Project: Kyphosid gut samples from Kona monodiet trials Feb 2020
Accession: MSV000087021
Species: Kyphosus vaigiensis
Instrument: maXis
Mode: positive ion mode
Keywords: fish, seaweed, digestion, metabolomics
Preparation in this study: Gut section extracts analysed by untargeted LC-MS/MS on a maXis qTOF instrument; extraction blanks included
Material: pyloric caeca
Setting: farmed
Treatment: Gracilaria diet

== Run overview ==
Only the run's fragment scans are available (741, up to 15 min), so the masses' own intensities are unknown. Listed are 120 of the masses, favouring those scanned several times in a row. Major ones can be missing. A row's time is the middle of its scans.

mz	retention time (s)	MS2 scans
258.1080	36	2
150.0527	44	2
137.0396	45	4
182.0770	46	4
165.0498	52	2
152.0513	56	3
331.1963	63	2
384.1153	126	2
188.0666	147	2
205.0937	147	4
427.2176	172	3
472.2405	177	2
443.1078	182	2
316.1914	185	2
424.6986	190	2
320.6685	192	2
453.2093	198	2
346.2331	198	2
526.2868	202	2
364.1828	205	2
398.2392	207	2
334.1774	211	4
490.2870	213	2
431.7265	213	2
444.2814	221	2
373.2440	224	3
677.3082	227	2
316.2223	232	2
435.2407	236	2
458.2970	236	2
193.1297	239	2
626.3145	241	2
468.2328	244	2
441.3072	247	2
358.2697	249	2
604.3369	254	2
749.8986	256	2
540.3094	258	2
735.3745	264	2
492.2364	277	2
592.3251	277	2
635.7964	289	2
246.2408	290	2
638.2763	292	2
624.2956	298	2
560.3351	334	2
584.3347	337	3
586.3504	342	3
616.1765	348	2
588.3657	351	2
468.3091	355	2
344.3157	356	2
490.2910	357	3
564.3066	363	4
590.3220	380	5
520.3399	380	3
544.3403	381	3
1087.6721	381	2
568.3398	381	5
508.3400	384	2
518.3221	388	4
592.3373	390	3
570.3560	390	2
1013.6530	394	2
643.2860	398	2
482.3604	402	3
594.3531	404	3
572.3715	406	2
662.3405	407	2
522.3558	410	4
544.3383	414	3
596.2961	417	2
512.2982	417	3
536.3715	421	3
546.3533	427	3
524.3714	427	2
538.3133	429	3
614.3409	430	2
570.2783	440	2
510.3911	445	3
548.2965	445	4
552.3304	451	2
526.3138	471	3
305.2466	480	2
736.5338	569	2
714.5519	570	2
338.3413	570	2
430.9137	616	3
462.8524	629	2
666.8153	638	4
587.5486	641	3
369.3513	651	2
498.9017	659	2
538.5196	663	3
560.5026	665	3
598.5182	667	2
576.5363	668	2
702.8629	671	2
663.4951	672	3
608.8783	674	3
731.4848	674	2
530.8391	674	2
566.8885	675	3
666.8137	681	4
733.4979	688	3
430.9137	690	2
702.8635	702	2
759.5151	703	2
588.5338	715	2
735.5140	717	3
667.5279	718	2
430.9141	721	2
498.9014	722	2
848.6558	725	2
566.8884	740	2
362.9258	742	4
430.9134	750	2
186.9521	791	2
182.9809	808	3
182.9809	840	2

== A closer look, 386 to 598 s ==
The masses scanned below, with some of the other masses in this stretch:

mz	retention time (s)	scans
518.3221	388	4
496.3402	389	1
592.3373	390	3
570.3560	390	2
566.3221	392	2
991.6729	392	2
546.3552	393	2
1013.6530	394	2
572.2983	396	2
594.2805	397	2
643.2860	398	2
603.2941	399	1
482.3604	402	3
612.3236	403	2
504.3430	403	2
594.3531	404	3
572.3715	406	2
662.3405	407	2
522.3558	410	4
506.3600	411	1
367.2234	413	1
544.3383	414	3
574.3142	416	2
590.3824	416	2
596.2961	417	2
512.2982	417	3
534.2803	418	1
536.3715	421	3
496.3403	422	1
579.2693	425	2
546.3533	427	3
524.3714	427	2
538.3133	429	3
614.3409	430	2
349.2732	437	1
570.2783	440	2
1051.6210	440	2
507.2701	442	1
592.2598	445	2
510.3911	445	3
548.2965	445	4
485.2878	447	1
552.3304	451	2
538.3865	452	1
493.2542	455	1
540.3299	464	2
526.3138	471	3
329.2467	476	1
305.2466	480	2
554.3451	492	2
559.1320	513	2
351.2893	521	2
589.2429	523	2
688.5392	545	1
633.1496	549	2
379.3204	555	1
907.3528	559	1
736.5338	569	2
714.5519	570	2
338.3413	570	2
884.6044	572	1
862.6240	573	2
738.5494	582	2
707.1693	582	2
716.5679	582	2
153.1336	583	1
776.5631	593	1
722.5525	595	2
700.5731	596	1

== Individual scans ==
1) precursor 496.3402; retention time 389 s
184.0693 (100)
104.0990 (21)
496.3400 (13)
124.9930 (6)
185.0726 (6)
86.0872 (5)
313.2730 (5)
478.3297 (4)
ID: Ion formula C24H51NO7P+; adduct and structure open. A better scan would help confirm this.

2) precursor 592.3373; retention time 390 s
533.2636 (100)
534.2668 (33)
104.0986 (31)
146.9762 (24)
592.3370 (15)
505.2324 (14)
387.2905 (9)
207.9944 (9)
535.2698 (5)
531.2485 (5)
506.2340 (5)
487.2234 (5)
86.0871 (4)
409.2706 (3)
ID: Probably LPC 22:5, C30H52NO7P, as [M+Na]+. (p = 0.80).
Peak assignments: 592.3370 = C30H52NNaO7P+ precursor; 533.2636 = C27H43NaO7P+ loss of C3H9N; 505.2324 = C25H39NaO7P+ loss of C5H13N; 387.2905 = C25H39O3+

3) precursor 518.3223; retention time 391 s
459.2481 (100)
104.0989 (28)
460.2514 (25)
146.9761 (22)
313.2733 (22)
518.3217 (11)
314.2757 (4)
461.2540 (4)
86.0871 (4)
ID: Tentatively the lipid LPC 16:0 (C24H50NO7P, [M+Na]+). (p = 0.60).
Peak assignments: 518.3217 = C24H50NNaO7P+ precursor; 459.2481 = C21H41NaO7P+ loss of C3H9N; 313.2733 = C19H37O3+

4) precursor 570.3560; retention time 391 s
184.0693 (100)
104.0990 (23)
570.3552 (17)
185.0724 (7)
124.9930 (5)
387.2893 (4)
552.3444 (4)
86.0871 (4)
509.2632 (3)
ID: Comes out with scan 2, and together they fit one molecule, C30H52NO7P, as [M+Na]+ there and [M+H]+ here. That would make the ion C30H53NO7P+.

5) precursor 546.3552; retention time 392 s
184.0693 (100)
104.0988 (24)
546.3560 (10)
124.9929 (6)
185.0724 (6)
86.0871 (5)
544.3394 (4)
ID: Tentative composition C28H53NO7P+.

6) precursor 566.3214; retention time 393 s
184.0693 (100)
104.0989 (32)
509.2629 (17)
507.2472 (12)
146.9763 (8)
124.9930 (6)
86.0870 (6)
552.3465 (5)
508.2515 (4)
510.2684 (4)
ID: Ion formula C28H50NNaO7P+; adduct and structure open. A better scan would help confirm this.

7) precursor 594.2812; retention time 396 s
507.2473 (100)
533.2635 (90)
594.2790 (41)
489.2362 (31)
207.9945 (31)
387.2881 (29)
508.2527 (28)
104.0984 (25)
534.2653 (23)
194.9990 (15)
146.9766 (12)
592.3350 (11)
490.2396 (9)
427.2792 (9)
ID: Probably LPS 22:5, C28H46NO9P, as [M+Na]+. (p = 0.75).
Peak assignments: 594.2790 = C28H46NNaO9P+ precursor; 533.2635 = C27H43NaO7P+ loss of CH3NO2; 507.2473 = C25H41NaO7P+ loss of C3H5NO2; 489.2362 = C25H39NaO6P+

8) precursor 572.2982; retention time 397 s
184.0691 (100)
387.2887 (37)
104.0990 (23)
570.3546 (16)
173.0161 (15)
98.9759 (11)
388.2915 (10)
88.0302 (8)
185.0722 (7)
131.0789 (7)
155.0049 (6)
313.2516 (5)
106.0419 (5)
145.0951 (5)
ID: Appears at about the same time as scan 7, and the two masses fit one molecule, C28H46NO9P, as [M+Na]+ there and [M+H]+ here. That would make the ion C28H47NO9P+.

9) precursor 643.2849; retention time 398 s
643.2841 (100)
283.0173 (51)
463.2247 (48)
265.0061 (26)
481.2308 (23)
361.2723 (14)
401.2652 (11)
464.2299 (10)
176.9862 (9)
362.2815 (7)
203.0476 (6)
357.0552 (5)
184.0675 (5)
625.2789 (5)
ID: Ion formula C29H49NaO12P+; adduct and structure open. (p = 0.99).
Peak assignments: 643.2841 = C29H49NaO12P+ precursor; 481.2308 = C23H39NaO7P+; 463.2247 = C23H37NaO6P+; 362.2815 = C23H38O3+•; 357.0552 = C9H19NaO11P+

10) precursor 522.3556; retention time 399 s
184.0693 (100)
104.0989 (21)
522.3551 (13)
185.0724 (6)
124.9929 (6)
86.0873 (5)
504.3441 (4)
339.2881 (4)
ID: Ion formula C26H53NO7P+; adduct and structure open.

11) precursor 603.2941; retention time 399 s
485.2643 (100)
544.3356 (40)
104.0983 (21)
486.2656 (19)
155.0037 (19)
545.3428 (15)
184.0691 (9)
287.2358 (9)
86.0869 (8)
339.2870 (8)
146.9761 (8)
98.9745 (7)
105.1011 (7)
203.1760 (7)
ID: Tentative composition C34H44NaO8+.

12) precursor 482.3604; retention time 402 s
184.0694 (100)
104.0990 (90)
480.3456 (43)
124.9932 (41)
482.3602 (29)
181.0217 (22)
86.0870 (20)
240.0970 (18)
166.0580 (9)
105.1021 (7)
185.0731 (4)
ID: Ion formula C24H53NO6P+; adduct and structure open. Some main peaks are unassigned, so the spectrum may be mixed.

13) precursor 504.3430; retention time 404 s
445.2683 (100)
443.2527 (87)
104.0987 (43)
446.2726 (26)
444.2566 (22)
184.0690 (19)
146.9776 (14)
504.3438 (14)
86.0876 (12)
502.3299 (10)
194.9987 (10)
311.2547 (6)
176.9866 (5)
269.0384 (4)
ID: Tentatively the lipid LPC O-16:0 (C24H52NO6P, [M+Na]+).

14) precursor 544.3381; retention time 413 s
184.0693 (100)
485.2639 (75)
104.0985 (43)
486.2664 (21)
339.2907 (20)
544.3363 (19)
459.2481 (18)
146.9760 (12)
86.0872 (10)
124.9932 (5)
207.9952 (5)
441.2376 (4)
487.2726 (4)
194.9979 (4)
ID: Ion formula C26H52NNaO7P+; adduct and structure open. Another ion of the same compound would help confirm this.

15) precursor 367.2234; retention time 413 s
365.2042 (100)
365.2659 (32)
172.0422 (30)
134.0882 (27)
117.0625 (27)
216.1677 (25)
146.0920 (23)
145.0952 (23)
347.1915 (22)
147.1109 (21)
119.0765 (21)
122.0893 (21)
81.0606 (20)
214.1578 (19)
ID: Tentative composition C22H32NaO3+. A better scan would help confirm this. Some main peaks are unassigned, so the spectrum may be mixed.

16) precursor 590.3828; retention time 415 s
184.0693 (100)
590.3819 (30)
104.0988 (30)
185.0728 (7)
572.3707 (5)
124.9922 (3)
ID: Tentative composition C30H57NO8P+.

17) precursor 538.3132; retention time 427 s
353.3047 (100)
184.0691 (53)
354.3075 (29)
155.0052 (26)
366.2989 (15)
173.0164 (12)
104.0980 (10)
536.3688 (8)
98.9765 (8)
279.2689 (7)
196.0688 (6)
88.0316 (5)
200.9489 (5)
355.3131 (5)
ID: Likely formula C25H48NO9P ([M+H]+, ion C25H49NO9P+). (p = 0.91). Class: Glycerophospholipids.
Peak assignments: 366.2989 = C22H40NO3+; 353.3047 = C22H41O3+; 279.2689 = C19H35O+

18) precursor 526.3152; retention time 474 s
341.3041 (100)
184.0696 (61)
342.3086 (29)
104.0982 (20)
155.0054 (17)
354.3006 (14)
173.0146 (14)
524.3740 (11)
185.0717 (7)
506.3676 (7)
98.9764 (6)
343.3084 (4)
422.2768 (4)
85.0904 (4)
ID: Tentatively the lipid LPS 18:0 (C24H48NO9P, [M+H]+). (p = 0.55).
Peak assignments: 354.3006 = C21H40NO3+; 341.3041 = C21H41O3+

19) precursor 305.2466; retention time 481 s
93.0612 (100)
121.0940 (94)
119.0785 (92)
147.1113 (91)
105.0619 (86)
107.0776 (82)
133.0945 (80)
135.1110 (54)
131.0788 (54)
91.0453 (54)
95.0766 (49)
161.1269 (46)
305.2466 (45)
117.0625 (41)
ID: Not annotated.

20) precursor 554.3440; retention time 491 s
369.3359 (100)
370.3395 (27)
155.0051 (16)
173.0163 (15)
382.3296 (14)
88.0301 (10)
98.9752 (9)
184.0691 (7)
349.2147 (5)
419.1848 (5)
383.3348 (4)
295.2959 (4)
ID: Probably LPS 20:0, C26H52NO9P, as [M+H]+. (p = 0.75).
Peak assignments: 382.3296 = C23H44NO3+; 369.3359 = C23H45O3+; 349.2147 = C17H34O5P+

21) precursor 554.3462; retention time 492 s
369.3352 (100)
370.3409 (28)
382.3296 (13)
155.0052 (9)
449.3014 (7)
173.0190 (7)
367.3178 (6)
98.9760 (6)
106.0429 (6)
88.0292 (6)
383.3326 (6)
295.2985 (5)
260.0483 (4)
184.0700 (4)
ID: Probably LPS 20:0, C26H52NO9P, as [M+H]+. (p = 0.76).
Peak assignments: 449.3014 = C23H46O6P+; 382.3296 = C23H44NO3+; 369.3352 = C23H45O3+; 295.2985 = C20H39O+

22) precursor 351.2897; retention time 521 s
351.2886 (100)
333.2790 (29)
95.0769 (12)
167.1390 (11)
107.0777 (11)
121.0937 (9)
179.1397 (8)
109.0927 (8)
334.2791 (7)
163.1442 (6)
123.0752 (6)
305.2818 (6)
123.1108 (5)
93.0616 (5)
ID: Likely formula C22H38O3 ([M+H]+, ion C22H39O3+).

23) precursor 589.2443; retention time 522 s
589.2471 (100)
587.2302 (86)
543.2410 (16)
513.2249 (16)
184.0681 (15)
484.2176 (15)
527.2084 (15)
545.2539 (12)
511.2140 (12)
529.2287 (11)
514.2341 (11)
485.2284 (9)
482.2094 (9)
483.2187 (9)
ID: Tentative composition C35H33N4O5+.

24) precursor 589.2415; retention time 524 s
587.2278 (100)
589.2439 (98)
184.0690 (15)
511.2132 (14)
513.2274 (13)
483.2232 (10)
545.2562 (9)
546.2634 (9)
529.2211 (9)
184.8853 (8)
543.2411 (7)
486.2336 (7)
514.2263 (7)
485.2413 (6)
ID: Tentative composition C35H33N4O5+.

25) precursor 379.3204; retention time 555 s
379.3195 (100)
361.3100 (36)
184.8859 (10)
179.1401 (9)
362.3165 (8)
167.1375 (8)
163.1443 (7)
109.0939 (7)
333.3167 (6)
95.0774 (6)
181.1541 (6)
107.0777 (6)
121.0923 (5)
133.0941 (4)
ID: Ion formula C24H43O3+; adduct and structure open. A better scan would help confirm this.

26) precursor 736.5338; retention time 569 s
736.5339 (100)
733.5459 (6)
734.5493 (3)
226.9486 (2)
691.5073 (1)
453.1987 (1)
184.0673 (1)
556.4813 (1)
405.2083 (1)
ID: Ion formula C40H75NNaO9+; adduct and structure open. Another ion of the same compound would help confirm this.

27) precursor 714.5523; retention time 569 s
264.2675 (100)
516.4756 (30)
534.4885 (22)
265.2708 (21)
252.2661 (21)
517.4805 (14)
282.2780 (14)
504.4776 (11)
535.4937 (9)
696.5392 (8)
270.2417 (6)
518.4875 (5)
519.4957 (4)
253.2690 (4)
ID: Tentatively the lipid HexCer 34:2;O3 (C40H75NO9, [M+H]+). (p = 0.56).
Peak assignments: 696.5392 = C40H74NO8+ loss of H2O; 534.4885 = C34H64NO3+; 516.4756 = C34H62NO2+; 504.4776 = C33H62NO2+; 282.2780 = C18H36NO+; 270.2417 = C16H32NO2+; 264.2675 = C18H34N+

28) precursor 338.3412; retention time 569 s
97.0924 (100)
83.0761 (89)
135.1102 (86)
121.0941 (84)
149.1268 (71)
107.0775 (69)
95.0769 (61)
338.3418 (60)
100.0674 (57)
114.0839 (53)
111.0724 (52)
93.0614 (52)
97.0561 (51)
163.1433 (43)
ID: Ion formula C22H44NO+; adduct and structure open. A better scan would help confirm this. Some main peaks are unassigned, so the spectrum may be mixed.

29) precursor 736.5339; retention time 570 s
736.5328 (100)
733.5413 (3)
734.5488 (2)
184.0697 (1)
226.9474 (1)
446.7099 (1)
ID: Appears at about the same time as scan 27, and together they fit one molecule, C40H75NO9, as [M+H]+ there and [M+Na]+ here. The ion is then C40H75NNaO9+.

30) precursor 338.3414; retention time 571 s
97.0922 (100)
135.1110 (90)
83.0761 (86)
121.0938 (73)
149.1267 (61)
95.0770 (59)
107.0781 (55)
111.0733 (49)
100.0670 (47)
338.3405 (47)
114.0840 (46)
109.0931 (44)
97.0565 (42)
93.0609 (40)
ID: Ion formula C22H44NO+; adduct and structure open. A better scan would help confirm this. Some main peaks are unassigned, so the spectrum may be mixed.

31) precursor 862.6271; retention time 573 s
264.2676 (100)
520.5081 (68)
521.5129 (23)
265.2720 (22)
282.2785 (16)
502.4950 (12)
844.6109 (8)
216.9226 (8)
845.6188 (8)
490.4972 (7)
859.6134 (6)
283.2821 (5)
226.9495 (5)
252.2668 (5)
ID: Tentative composition C46H88NO13+. This spectrum alone may not be enough to confirm it. (p = 0.67).
Peak assignments: 844.6109 = C46H86NO12+ loss of H2O; 520.5081 = C34H66NO2+; 490.4972 = C33H64NO+; 282.2785 = C18H36NO+; 264.2676 = C18H34N+

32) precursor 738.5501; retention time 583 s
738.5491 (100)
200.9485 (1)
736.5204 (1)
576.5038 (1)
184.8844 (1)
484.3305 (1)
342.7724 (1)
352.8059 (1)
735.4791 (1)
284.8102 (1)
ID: Ion formula C40H77NNaO9+; adduct and structure open. Another ion of the same compound would help confirm this.

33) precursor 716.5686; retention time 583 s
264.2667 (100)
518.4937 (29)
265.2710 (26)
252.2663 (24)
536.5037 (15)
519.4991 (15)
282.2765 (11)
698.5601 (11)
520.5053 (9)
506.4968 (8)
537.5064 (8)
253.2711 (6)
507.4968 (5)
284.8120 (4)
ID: Ion formula C40H78NO9+; adduct and structure open. A better scan would help confirm this.

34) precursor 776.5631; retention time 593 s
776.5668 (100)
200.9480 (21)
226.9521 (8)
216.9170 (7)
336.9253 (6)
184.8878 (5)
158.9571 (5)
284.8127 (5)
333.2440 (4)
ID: Tentative composition C43H79NNaO9+. A better scan would help confirm this.

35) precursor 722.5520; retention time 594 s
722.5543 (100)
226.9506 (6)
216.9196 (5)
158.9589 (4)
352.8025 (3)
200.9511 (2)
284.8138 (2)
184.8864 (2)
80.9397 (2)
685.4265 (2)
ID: Tentative composition C40H77NNaO8+. Another ion of the same compound would help confirm this.

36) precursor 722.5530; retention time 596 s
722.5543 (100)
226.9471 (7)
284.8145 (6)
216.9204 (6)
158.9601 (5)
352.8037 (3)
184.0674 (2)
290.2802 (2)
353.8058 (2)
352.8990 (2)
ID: Ion formula C40H77NNaO8+; adduct and structure open. Another ion of the same compound would help confirm this.

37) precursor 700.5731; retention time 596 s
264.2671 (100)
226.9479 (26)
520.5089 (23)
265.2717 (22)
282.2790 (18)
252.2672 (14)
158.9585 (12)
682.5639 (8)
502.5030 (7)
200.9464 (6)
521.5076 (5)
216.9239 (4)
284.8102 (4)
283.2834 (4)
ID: hexosylceramide; HexCer 18:1;O2/16:0; C40H77NO8; [M+H]+.
Peak assignments: 682.5639 = C40H76NO7+ loss of H2O; 521.5076 = C38H65+; 520.5089 = C34H66NO2+; 282.2790 = C18H36NO+

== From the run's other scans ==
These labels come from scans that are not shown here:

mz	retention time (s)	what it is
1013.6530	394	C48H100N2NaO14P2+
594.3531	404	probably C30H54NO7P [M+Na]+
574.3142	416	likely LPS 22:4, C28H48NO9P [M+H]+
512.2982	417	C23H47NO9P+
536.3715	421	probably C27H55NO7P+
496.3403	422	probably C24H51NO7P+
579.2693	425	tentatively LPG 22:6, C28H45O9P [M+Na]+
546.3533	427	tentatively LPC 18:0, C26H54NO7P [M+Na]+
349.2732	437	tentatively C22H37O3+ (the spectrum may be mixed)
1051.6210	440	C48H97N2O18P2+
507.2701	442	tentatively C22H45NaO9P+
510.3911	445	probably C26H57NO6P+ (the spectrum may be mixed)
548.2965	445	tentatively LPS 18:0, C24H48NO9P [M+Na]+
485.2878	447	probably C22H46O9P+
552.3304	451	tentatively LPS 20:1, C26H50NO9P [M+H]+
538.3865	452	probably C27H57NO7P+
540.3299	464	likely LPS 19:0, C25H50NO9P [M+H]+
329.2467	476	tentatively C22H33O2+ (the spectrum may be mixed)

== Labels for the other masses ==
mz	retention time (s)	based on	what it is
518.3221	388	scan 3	tentatively LPC 16:0, C24H50NO7P [M+Na]+
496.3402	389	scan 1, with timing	probably [M+H]+ of the molecule that gives 518.3221 (tentatively LPC 16:0)
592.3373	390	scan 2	likely LPC 22:5, C30H52NO7P [M+Na]+
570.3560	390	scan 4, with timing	probably [M+H]+ of the molecule that gives 592.3373 (likely LPC 22:5)
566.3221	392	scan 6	probably C28H50NNaO7P+
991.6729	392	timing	probably [2M+H]+ of the molecule that gives 518.3221 (tentatively LPC 16:0)
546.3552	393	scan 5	tentatively C28H53NO7P+
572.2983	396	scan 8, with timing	probably [M+H]+ of the molecule that gives 594.2805 (likely LPS 22:5)
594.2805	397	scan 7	likely LPS 22:5, C28H46NO9P [M+Na]+
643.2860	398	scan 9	C29H49NaO12P+
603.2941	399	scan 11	tentatively C34H44NaO8+
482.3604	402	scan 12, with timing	probably [M+H]+ of the molecule that gives 504.3430 (tentatively LPC O-16:0)
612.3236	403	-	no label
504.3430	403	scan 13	tentatively LPC O-16:0, C24H52NO6P [M+Na]+
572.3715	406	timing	probably [M+H]+ of the molecule that gives 594.3531 (C30H54NO7P)
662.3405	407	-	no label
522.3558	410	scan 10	probably C26H53NO7P+
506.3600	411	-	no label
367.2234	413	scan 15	tentatively C22H32NaO3+ (the spectrum may be mixed)
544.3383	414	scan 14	probably C26H52NNaO7P+
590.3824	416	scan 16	tentatively C30H57NO8P+
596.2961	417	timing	probably [M+Na]+ of the molecule that gives 574.3142 (likely LPS 22:4)
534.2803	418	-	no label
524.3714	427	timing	probably [M+H]+ of the molecule that gives 546.3533 (tentatively LPC 18:0)
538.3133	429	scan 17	probably C25H48NO9P [M+H]+
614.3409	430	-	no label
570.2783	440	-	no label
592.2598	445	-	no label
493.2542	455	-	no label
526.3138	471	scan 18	tentatively LPS 18:0, C24H48NO9P [M+H]+
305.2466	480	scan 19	no label
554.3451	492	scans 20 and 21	likely LPS 20:0, C26H52NO9P [M+H]+
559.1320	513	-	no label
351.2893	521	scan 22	probably C22H38O3 [M+H]+
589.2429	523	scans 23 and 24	tentatively C35H33N4O5+
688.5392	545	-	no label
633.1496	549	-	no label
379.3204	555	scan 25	probably C24H43O3+
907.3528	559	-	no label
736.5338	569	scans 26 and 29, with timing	probably [M+Na]+ of the molecule that gives 714.5519 (tentatively HexCer 34:2;O3)
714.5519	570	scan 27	tentatively HexCer 34:2;O3, C40H75NO9 [M+H]+
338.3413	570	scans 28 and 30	probably C22H44NO+ (the spectrum may be mixed)
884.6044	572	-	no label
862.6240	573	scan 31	tentatively C46H88NO13+
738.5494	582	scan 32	probably C40H77NNaO9+
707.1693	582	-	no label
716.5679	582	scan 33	probably C40H78NO9+
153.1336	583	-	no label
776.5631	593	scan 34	tentatively C43H79NNaO9+
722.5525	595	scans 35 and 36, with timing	probably [M+Na]+ of the molecule that gives 700.5731 (HexCer 18:1;O2/16:0)
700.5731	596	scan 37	HexCer 18:1;O2/16:0, C40H77NO8 [M+H]+

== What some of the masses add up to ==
- At 388 s, 3 masses probably come from one molecule, tentatively LPC 16:0 (C24H50NO7P): 518.3221 [M+Na]+, 496.3402 [M+H]+ and 991.6729 [2M+H]+.
- At 390 s, 2 masses probably come from one molecule, likely LPC 22:5 (C30H52NO7P): 592.3373 [M+Na]+ and 570.3560 [M+H]+.
- At 397 s, 2 masses probably come from one molecule, likely LPS 22:5 (C28H46NO9P): 594.2805 [M+Na]+ and 572.2983 [M+H]+.
- At 403 s, 2 masses probably come from one molecule, tentatively LPC O-16:0 (C24H52NO6P): 504.3430 [M+Na]+ and 482.3604 [M+H]+.
- At 404 s, 2 masses probably come from one molecule, C30H54NO7P: 594.3531 [M+Na]+ and 572.3715 [M+H]+.
- At 416 s, 2 masses probably come from one molecule, likely LPS 22:4 (C28H48NO9P): 574.3142 [M+H]+ and 596.2961 [M+Na]+.
- At 427 s, 2 masses probably come from one molecule, tentatively LPC 18:0 (C26H54NO7P): 546.3533 [M+Na]+ and 524.3714 [M+H]+.
- At 570 s, 2 masses probably come from one molecule, tentatively HexCer 34:2;O3 (C40H75NO9): 714.5519 [M+H]+ and 736.5338 [M+Na]+.
- At 596 s, 2 masses probably come from one molecule, HexCer 18:1;O2/16:0 (C40H77NO8): 700.5731 [M+H]+ and 722.5525 [M+Na]+.